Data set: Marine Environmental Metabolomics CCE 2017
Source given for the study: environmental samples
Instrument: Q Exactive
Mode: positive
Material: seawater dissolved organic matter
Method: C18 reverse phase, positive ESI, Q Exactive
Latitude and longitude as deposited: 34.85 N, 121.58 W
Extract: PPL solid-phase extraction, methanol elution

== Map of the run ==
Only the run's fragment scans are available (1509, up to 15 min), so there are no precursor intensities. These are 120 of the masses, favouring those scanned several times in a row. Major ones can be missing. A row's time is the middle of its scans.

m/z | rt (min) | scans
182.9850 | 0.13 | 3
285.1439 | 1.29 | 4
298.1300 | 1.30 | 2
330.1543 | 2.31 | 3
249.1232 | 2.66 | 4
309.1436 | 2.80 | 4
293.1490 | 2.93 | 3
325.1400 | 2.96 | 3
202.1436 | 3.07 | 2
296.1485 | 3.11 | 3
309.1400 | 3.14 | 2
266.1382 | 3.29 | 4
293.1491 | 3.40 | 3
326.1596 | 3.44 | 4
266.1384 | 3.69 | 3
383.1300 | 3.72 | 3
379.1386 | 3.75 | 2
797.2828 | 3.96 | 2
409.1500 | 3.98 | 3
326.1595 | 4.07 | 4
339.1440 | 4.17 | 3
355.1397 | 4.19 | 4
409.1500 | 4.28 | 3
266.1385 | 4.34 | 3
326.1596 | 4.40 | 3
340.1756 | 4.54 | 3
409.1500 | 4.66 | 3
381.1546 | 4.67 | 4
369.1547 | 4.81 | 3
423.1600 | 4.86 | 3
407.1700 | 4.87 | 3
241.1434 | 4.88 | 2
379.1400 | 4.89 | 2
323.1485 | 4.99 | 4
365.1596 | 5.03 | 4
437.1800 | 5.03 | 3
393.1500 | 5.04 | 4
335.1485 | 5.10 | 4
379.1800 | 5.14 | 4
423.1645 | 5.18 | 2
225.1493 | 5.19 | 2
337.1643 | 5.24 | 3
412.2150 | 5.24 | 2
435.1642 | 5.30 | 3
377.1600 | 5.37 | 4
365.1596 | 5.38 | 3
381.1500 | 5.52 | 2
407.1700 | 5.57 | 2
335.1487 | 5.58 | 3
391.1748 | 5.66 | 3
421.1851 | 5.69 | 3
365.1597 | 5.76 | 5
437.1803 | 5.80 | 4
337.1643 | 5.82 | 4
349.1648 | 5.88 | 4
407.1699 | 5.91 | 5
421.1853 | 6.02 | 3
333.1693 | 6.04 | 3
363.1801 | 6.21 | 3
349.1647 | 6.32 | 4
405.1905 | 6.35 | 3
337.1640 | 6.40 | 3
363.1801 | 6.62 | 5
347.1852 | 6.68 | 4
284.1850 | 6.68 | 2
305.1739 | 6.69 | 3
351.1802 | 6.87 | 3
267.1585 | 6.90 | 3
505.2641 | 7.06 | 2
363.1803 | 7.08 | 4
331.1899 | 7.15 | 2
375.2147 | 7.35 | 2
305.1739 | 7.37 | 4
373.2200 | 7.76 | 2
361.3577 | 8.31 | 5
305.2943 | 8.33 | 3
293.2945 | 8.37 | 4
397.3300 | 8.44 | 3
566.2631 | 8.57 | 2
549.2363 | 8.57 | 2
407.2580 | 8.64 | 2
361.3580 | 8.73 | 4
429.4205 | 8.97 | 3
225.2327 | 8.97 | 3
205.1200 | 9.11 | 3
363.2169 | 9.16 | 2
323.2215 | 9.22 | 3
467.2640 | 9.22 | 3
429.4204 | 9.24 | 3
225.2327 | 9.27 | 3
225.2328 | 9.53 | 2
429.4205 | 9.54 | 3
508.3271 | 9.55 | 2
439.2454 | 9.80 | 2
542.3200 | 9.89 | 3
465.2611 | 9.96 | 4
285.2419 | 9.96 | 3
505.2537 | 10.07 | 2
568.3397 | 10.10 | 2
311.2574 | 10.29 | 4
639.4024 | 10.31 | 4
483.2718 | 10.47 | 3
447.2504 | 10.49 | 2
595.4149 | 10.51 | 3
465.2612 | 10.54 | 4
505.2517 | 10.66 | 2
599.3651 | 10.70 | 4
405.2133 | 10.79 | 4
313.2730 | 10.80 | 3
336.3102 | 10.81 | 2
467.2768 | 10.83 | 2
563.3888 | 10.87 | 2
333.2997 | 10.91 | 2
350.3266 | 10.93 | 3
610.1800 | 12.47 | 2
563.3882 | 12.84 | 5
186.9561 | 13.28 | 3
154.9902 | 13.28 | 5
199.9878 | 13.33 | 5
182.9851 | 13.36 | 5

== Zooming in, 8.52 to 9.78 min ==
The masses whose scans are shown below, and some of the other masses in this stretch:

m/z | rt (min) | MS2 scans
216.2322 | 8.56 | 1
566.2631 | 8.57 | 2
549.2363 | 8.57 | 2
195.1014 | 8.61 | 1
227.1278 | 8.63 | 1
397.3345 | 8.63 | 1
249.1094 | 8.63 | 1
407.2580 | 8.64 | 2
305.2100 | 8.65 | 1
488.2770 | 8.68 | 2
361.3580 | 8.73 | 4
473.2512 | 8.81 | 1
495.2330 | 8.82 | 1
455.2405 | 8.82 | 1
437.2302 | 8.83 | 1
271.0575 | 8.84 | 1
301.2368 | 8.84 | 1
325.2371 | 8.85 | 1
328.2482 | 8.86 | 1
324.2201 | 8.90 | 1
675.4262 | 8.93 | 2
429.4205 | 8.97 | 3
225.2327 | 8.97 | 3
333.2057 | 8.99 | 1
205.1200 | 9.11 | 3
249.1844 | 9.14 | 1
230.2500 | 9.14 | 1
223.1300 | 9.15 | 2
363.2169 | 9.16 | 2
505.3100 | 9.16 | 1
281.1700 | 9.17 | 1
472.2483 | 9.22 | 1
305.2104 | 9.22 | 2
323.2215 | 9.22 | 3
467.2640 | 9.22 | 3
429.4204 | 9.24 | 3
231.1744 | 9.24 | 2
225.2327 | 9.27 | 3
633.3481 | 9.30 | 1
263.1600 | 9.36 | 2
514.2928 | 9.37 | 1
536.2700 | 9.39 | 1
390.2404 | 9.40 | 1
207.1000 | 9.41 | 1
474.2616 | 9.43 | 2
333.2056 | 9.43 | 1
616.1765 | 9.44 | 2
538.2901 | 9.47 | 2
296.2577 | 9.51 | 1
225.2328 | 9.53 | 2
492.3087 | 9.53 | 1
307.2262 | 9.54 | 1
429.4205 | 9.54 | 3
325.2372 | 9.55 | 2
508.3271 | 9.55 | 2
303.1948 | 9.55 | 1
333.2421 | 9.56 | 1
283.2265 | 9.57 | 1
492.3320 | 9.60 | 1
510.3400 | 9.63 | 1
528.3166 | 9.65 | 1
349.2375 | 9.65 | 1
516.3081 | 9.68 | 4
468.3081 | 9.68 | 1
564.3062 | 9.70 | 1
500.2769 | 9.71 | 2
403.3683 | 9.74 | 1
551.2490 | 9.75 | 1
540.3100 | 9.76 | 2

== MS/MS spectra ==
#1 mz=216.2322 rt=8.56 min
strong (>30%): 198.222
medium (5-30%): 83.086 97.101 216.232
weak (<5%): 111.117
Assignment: Tentatively the lipid SPB 13:0;O (C13H29NO, [M+H]+). Estimated probability 0.59.
Peak assignments: 83.086 = C6H11+; 97.101 = C7H13+; 198.222 = C13H28N+; 216.232 = C13H30NO+ (precursor)

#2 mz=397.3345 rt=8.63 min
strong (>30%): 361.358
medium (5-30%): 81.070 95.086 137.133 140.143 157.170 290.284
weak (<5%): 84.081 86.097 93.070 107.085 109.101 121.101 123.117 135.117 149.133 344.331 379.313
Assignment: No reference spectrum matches. No formula scored well. Neutral losses: HCl to 361.358. Fragments with one fitting formula: 157.170 C9H21N2+, 140.143 C9H18N+, 137.133 C10H17+, 95.086 C7H11+, 81.070 C6H9+.

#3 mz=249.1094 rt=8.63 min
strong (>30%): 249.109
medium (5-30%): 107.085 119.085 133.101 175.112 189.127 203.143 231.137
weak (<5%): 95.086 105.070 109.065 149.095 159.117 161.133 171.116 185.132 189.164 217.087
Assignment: Likely formula C12H18O4 ([M+Na]+, ion C12H18NaO4+). This ion alone may not settle the call. Estimated probability 0.91.
Peak assignments: 95.086 = C7H11+; 105.070 = C8H9+; 107.085 = C8H11+; 109.065 = C7H9O+; 119.085 = C9H11+; 175.112 = C12H15O+; 249.109 = C12H18NaO4+ (precursor)

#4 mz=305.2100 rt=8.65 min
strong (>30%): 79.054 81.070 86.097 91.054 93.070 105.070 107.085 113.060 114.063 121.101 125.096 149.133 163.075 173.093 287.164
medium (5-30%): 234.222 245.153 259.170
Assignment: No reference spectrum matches. No formula scored well. Fragments with one fitting formula: 149.133 C11H17+, 125.096 C8H13O+, 113.060 C6H9O2+, 107.085 C8H11+, 105.070 C8H9+, 93.070 C7H9+, 91.054 C7H7+, 86.097 C5H12N+, 81.070 C6H9+, 79.054 C6H7+. Possible markers: 91.054 (benzyl or tropylium), 86.097 (leucine or isoleucine immonium).

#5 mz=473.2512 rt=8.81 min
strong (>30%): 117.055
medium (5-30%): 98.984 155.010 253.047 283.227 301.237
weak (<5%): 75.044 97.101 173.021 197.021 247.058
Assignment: Tentatively the lipid LPG 14:0;O (C20H41O10P, [M+H]+). Estimated probability 0.66.
Peak assignments: 98.984 = H4O4P+; 117.055 = C5H9O3+; 155.010 = C3H8O5P+; 173.021 = C3H10O6P+; 197.021 = C5H10O6P+; 253.047 = C8H14O7P+; 283.227 = C17H31O3+; 301.237 = C17H33O4+

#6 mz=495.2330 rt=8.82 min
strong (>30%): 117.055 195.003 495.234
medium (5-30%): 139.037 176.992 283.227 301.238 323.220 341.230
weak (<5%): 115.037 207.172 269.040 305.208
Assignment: Comes out with scan 5, and the two masses fit one molecule, C20H41O10P, as [M+H]+ there and [M+Na]+ here. Tentatively the lipid LPG 14:0;O (C20H41O10P, [M+Na]+). Estimated probability 0.76.
Peak assignments: 117.055 = C5H9O3+; 139.037 = C5H8NaO3+; 176.992 = C3H7NaO5P+; 195.003 = C3H9NaO6P+; 283.227 = C17H31O3+; 301.238 = C17H33O4+; 323.220 = C17H32NaO4+; 341.230 = C17H34NaO5+; 495.234 = C20H41NaO10P+ (precursor)

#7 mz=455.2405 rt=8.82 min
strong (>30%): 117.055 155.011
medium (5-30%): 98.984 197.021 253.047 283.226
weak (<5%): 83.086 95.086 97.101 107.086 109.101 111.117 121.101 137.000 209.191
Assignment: Comes out with scan 5, and the two masses fit one molecule, C20H41O10P, as [M+H]+ there and [M+H-H2O]+ here. From this scan alone: Likely the lipid LPG 14:1 (C20H39O9P, [M+H]+). Estimated probability 0.83.
Peak assignments: 98.984 = H4O4P+; 117.055 = C5H9O3+; 137.000 = C3H6O4P+; 155.011 = C3H8O5P+; 197.021 = C5H10O6P+; 253.047 = C8H14O7P+; 283.226 = C17H31O3+

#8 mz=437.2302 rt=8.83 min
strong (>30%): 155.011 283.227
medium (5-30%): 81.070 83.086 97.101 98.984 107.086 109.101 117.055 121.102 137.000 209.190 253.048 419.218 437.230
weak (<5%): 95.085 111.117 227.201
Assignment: Appears at about the same time as scan 7, and the two masses fit one molecule, C20H39O9P, as [M+H]+ there and [M+H-H2O]+ here. The ion is then C20H38O8P+.
Peak assignments: 81.070 = C6H9+; 83.086 = C6H11+; 95.085 = C7H11+; 97.101 = C7H13+; 98.984 = H4O4P+; 107.086 = C8H11+; 109.101 = C8H13+; 117.055 = C5H9O3+; 137.000 = C3H6O4P+; 155.011 = C3H8O5P+; 209.190 = C14H25O+; 253.048 = C8H14O7P+; 283.227 = C17H31O3+; 437.230 = C20H38O8P+ (precursor)

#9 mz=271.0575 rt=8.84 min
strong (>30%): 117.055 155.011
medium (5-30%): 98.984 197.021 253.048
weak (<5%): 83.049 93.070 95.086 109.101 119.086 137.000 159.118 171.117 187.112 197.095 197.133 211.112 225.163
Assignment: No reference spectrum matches. Tentative formulas, best first: C8H16O8P+, score 0.79; C13H12NaO5+, score 0.11. If C8H16O8P+: fragments: 253.048 C8H14O7P+, 197.021 C5H10O6P+, 155.011 C3H8O5P+, 117.055 C5H9O3+, 98.984 H4O4P+.

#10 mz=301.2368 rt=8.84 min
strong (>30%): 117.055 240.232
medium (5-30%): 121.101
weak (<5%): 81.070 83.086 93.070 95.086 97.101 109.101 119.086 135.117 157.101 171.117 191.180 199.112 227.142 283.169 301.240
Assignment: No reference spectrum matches. No formula scored well. Fragments with one fitting formula: 117.055 C5H9O3+.

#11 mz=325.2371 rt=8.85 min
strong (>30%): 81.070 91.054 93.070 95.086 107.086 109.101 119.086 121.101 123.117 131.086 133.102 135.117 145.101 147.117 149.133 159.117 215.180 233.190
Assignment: Likely the lipid MG 16:3 (C19H32O4, [M+H]+). Estimated probability 0.87.
Peak assignments: 81.070 = C6H9+; 91.054 = C7H7+; 93.070 = C7H9+; 95.086 = C7H11+; 107.086 = C8H11+; 109.101 = C8H13+; 119.086 = C9H11+; 123.117 = C9H15+; 131.086 = C10H11+; 135.117 = C10H15+; 147.117 = C11H15+; 149.133 = C11H17+; 159.117 = C12H15+; 215.180 = C16H23+; 233.190 = C16H25O+

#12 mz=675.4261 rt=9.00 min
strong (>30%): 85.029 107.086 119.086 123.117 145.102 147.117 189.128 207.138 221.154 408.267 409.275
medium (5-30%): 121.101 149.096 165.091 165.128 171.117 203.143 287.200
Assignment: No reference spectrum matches. Tentative formulas, best first: C42H59O7+, score 0.63. Top candidate: [M+H]+ of C42H58O7. If C42H59O7+: fragments: 409.275 C27H37O3+, 287.200 C19H27O2+, 221.154 C14H21O2+, 207.138 C13H19O2+, 203.143 C14H19O+, 189.128 C13H17O+, 171.117 C13H15+, 165.128 C11H17O+, 165.091 C10H13O2+, 149.096 C10H13O+, 147.117 C11H15+, 123.117 C9H15+, 119.086 C9H11+, 107.086 C8H11+, 85.029 C4H5O2+.

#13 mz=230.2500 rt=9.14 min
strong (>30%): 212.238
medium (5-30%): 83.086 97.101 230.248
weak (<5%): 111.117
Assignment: Likely formula C14H31NO ([M+H]+, ion C14H32NO+). Estimated probability 0.76.
Structure candidates for C14H31NO [M+H]+, most likely first: 12-(dimethylamino)dodecan-6-ol, CCCCCC(O)CCCCCCN(C)C, p=0.09; something else, p=0.91
Peak assignments: 83.086 = C6H11+; 97.101 = C7H13+; 212.238 = C14H30N+; 230.248 = C14H32NO+ (precursor)

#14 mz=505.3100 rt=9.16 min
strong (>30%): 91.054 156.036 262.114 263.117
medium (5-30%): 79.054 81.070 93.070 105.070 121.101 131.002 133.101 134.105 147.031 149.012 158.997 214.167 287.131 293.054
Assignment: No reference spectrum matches. No formula scored well. Fragments with one fitting formula: 105.070 C8H9+, 93.070 C7H9+, 91.054 C7H7+, 81.070 C6H9+, 79.054 C6H7+. Possible markers: 91.054 (benzyl or tropylium).

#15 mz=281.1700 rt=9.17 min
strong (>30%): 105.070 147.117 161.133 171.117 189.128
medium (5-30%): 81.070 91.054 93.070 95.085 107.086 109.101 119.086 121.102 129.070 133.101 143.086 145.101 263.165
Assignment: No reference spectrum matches. No formula scored well. Fragments with one fitting formula: 161.133 C12H17+, 147.117 C11H15+, 119.086 C9H11+, 109.101 C8H13+, 107.086 C8H11+, 105.070 C8H9+, 95.085 C7H11+, 93.070 C7H9+, 91.054 C7H7+, 81.070 C6H9+.

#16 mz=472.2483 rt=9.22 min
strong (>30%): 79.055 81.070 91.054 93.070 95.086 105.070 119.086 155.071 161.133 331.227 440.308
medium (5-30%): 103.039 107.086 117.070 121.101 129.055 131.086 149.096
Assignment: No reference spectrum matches. No formula scored well. Fragments with one fitting formula: 161.133 C12H17+, 155.071 C8H11O3+, 149.096 C10H13O+, 131.086 C10H11+, 129.055 C6H9O3+, 119.086 C9H11+, 117.070 C9H9+, 107.086 C8H11+, 105.070 C8H9+, 103.039 C4H7O3+, 95.086 C7H11+, 93.070 C7H9+, 91.054 C7H7+, 81.070 C6H9+, 79.055 C6H7+. Possible markers: 91.054 (benzyl or tropylium).

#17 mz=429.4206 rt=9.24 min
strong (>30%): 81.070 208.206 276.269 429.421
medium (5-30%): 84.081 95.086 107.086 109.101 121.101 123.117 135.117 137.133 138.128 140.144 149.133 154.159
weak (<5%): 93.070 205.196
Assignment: Tentatively CC(C)=CCNCCCCN(CC=C(C)C)CC1C(C)=CCC2C(C)(C)CCCC12C or a related isomer (C29H52N2, [M+H]+). Estimated probability 0.51.
Structure candidates for C29H52N2 [M+H]+, most likely first: CC(C)=CCNCCCCN(CC=C(C)C)CC1C(C)=CCC2C(C)(C)CCCC12C, p=0.19; CC(C)=CCCC(C)=CCCC(C)=CCNCCCCNCC=C(C)CCC=C(C)C (in silico), p=0.10; something else, p=0.71
Peak assignments: 81.070 = C6H9+; 84.081 = C5H10N+; 93.070 = C7H9+; 95.086 = C7H11+; 107.086 = C8H11+; 109.101 = C8H13+; 123.117 = C9H15+; 135.117 = C10H15+; 137.133 = C10H17+; 138.128 = C9H16N+; 140.144 = C9H18N+; 149.133 = C11H17+; 154.159 = C10H20N+; 205.196 = C15H25+; 208.206 = C14H26N+; 276.269 = C19H34N+; 429.421 = C29H53N2+ (precursor)

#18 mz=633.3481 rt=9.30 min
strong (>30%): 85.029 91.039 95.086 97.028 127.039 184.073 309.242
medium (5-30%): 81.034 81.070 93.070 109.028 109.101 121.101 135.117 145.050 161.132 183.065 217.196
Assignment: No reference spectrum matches. Tentative formulas, best first: C31H53O13+, score 0.80. If C31H53O13+: assigned ions: 309.242 C19H33O3+, 217.196 C16H25+, 183.065 C9H11O4+, 161.132 C12H17+, 145.050 C6H9O4+, 135.117 C10H15+, 127.039 C6H7O3+, 109.101 C8H13+, 109.028 C6H5O2+, 97.028 C5H5O2+, 95.086 C7H11+, 93.070 C7H9+, 91.039 C3H7O3+, 85.029 C4H5O2+, 81.070 C6H9+, 81.034 C5H5O+. Neutral losses: C12H20O10 to 309.242.

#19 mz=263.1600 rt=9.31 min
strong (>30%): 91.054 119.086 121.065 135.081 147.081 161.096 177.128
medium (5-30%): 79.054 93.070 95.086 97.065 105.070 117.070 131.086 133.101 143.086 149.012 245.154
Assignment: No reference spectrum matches. Tentative formulas, best first: C11H23N2O5+, score 0.27. Fragments with one fitting formula: 97.065 C6H9O+, 95.086 C7H11+, 93.070 C7H9+.

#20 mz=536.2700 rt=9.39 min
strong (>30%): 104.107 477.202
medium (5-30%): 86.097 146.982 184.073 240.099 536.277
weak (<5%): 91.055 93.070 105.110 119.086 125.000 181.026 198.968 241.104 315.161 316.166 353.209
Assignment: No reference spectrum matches. No formula scored well. Fragments with one fitting formula: 104.107 C5H14NO+, 86.097 C5H12N+. Possible markers: 104.107 (choline).

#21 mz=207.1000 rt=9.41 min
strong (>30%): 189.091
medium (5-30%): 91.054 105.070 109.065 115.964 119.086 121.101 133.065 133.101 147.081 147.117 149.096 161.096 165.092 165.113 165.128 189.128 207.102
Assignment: Likely formula C12H14O3 ([M+H]+, ion C12H15O3+). Estimated probability 0.75.
Peak assignments: 91.054 = C7H7+; 105.070 = C8H9+; 109.065 = C7H9O+; 119.086 = C9H11+; 133.065 = C9H9O+; 147.081 = C10H11O+; 149.096 = C10H13O+; 161.096 = C11H13O+; 165.092 = C10H13O2+; 189.091 = C12H13O2+; 207.102 = C12H15O3+ (precursor)

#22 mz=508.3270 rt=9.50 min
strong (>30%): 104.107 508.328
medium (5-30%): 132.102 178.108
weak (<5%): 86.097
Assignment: Likely CCC=CCC=CCC=CCC=CCC=CCC(=O)OCC(O)COC(OCC[N+](C)(C)C)C(=O)[O-] or a close isomer (C28H45NO7, [M+H]+). Estimated probability 0.71.
Peak assignments: 86.097 = C5H12N+; 104.107 = C5H14NO+; 132.102 = C6H14NO2+; 178.108 = C7H16NO4+; 508.328 = C28H46NO7+ (precursor)

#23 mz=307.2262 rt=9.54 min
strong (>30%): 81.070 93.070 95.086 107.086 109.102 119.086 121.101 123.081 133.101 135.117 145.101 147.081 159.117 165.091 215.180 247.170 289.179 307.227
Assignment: The ion is C19H31O3+. Estimated probability 1.00.
Structure candidates for C19H30O3 [M+H]+, most likely first: Oxandrolone, CC12COC(=O)CC1CCC1C2CCC2(C)C1CCC2(C)O, p=0.16; something else, p=0.84
Peak assignments: 81.070 = C6H9+; 93.070 = C7H9+; 95.086 = C7H11+; 107.086 = C8H11+; 109.102 = C8H13+; 119.086 = C9H11+; 123.081 = C8H11O+; 135.117 = C10H15+; 147.081 = C10H11O+; 159.117 = C12H15+; 165.091 = C10H13O2+; 215.180 = C16H23+; 247.170 = C16H23O2+; 307.227 = C19H31O3+ (precursor)

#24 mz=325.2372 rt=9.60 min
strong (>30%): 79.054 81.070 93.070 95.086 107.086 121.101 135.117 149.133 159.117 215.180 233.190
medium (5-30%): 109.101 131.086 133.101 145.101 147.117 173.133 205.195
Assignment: Likely the lipid MG 16:3 (C19H32O4, [M+H]+). Estimated probability 0.88.
Peak assignments: 79.054 = C6H7+; 81.070 = C6H9+; 93.070 = C7H9+; 95.086 = C7H11+; 107.086 = C8H11+; 109.101 = C8H13+; 131.086 = C10H11+; 135.117 = C10H15+; 147.117 = C11H15+; 149.133 = C11H17+; 159.117 = C12H15+; 173.133 = C13H17+; 205.195 = C15H25+; 215.180 = C16H23+; 233.190 = C16H25O+

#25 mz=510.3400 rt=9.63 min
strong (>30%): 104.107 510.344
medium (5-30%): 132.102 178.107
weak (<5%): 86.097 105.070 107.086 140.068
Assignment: Likely LDGCC 18:4, CCC=CCC=CCC=CCC=CCCCCC(=O)OCC(O)COC(OCC[N+](C)(C)C)C(=O)[O-] or a close isomer (C28H47NO7, [M+H]+). Estimated probability 0.78. Class: Fatty Acyls.
Peak assignments: 86.097 = C5H12N+; 104.107 = C5H14NO+; 132.102 = C6H14NO2+; 178.107 = C7H16NO4+; 510.344 = C28H48NO7+ (precursor)

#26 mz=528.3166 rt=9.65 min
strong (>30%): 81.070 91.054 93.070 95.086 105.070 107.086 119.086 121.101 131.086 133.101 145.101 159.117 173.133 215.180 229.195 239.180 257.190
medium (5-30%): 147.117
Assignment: Tentative composition C27H46NO9+. Estimated probability 0.60.
Peak assignments: 81.070 = C6H9+; 91.054 = C7H7+; 93.070 = C7H9+; 95.086 = C7H11+; 105.070 = C8H9+; 107.086 = C8H11+; 119.086 = C9H11+; 131.086 = C10H11+; 147.117 = C11H15+; 159.117 = C12H15+; 173.133 = C13H17+; 215.180 = C16H23+; 229.195 = C17H25+; 239.180 = C18H23+; 257.190 = C18H25O+

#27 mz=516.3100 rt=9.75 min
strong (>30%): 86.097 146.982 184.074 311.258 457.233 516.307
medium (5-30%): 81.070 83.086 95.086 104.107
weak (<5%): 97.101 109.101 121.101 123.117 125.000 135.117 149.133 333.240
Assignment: Tentative composition C26H47NO7P+. A better scan would help confirm this.

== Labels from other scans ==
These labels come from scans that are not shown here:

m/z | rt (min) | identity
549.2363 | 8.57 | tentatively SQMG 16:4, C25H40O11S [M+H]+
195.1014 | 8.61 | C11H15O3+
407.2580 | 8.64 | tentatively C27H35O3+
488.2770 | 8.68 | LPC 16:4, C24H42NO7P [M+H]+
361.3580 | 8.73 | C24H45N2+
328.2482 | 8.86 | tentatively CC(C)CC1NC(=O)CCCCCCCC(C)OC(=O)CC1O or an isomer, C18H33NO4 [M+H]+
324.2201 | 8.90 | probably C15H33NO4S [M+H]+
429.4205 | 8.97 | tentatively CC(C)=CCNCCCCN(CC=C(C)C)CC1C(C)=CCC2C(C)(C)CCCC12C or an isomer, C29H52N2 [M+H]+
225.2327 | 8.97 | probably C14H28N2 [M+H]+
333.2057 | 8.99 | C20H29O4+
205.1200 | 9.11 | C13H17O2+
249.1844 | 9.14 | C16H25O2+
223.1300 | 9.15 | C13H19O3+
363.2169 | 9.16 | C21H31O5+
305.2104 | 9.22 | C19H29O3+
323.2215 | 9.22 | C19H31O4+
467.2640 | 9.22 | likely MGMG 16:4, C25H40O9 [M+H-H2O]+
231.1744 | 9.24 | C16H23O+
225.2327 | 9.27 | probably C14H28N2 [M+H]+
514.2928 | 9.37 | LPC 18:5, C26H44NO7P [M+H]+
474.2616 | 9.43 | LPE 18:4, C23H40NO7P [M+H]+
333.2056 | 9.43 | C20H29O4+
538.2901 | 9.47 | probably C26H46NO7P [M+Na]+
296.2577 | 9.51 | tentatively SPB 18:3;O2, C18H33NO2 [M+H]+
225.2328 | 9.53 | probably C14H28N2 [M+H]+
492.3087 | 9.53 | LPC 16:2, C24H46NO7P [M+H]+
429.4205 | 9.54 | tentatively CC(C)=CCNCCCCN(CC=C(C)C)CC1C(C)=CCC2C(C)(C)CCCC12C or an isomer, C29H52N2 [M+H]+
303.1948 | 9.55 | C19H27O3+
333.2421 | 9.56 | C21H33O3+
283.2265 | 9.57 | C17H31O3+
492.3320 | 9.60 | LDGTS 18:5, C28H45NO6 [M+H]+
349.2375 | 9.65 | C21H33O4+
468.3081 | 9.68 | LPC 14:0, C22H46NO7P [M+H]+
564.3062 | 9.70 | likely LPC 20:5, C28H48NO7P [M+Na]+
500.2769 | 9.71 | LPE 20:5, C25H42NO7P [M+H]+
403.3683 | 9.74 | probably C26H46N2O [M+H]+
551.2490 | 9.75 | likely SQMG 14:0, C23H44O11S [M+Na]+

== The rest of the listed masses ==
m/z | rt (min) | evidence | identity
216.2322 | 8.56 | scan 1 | tentatively SPB 13:0;O, C13H29NO [M+H]+
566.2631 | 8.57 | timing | probably [M+NH4]+ of the molecule that gives 549.2363 (tentatively SQMG 16:4)
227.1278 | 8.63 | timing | probably [M+H]+ of the molecule that gives 249.1094 (C12H18O4)
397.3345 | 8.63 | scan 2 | no label
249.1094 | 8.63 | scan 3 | probably C12H18O4 [M+Na]+
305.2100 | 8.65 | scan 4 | no label
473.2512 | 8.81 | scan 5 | tentatively LPG 14:0;O, C20H41O10P [M+H]+
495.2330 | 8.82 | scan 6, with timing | probably [M+Na]+ of the molecule that gives 473.2512 (tentatively LPG 14:0;O)
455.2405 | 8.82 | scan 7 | likely LPG 14:1, C20H39O9P [M+H]+
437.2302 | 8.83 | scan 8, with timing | probably [M+H-H2O]+ of the molecule that gives 455.2405 (likely LPG 14:1)
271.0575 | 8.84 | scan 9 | no label
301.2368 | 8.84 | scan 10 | no label
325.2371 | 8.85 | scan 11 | likely MG 16:3, C19H32O4 [M+H]+
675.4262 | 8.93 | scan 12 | no label
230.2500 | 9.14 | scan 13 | probably C14H31NO [M+H]+
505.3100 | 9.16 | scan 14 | no label
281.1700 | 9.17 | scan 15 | no label
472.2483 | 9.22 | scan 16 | no label
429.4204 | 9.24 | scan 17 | tentatively CC(C)=CCNCCCCN(CC=C(C)C)CC1C(C)=CCC2C(C)(C)CCCC12C or an isomer, C29H52N2 [M+H]+
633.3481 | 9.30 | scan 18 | no label
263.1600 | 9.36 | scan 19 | no label
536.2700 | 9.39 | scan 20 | no label
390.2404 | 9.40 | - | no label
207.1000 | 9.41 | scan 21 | probably C12H14O3 [M+H]+
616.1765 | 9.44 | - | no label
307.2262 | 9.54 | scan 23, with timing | probably [M+H-H2O]+ of the molecule that gives 325.2372 (likely MG 16:3)
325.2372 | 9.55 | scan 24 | likely MG 16:3, C19H32O4 [M+H]+
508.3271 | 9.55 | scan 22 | likely CCC=CCC=CCC=CCC=CCC=CCC(=O)OCC(O)COC(OCC[N+](C)(C)C)C(=O)[O-] or an isomer, C28H45NO7 [M+H]+
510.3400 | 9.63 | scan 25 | likely LDGCC 18:4 or an isomer, C28H47NO7 [M+H]+
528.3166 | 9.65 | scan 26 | tentatively C27H46NO9+
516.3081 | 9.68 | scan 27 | tentatively C26H47NO7P+
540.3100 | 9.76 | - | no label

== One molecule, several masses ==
- At 8.57 min, 2 masses probably come from one molecule, tentatively SQMG 16:4 (C25H40O11S): 549.2363 [M+H]+ and 566.2631 [M+NH4]+.
- At 8.63 min, 2 masses probably come from one molecule, C12H18O4: 249.1094 [M+Na]+ and 227.1278 [M+H]+.
- At 8.81 min, 2 masses probably come from one molecule, tentatively LPG 14:0;O (C20H41O10P): 473.2512 [M+H]+ and 495.2330 [M+Na]+.
- At 8.82 min, 2 masses probably come from one molecule, likely LPG 14:1 (C20H39O9P): 455.2405 [M+H]+ and 437.2302 [M+H-H2O]+.
- At 9.55 min, 2 masses probably come from one molecule, likely MG 16:3 (C19H32O4): 325.2372 [M+H]+ and 307.2262 [M+H-H2O]+.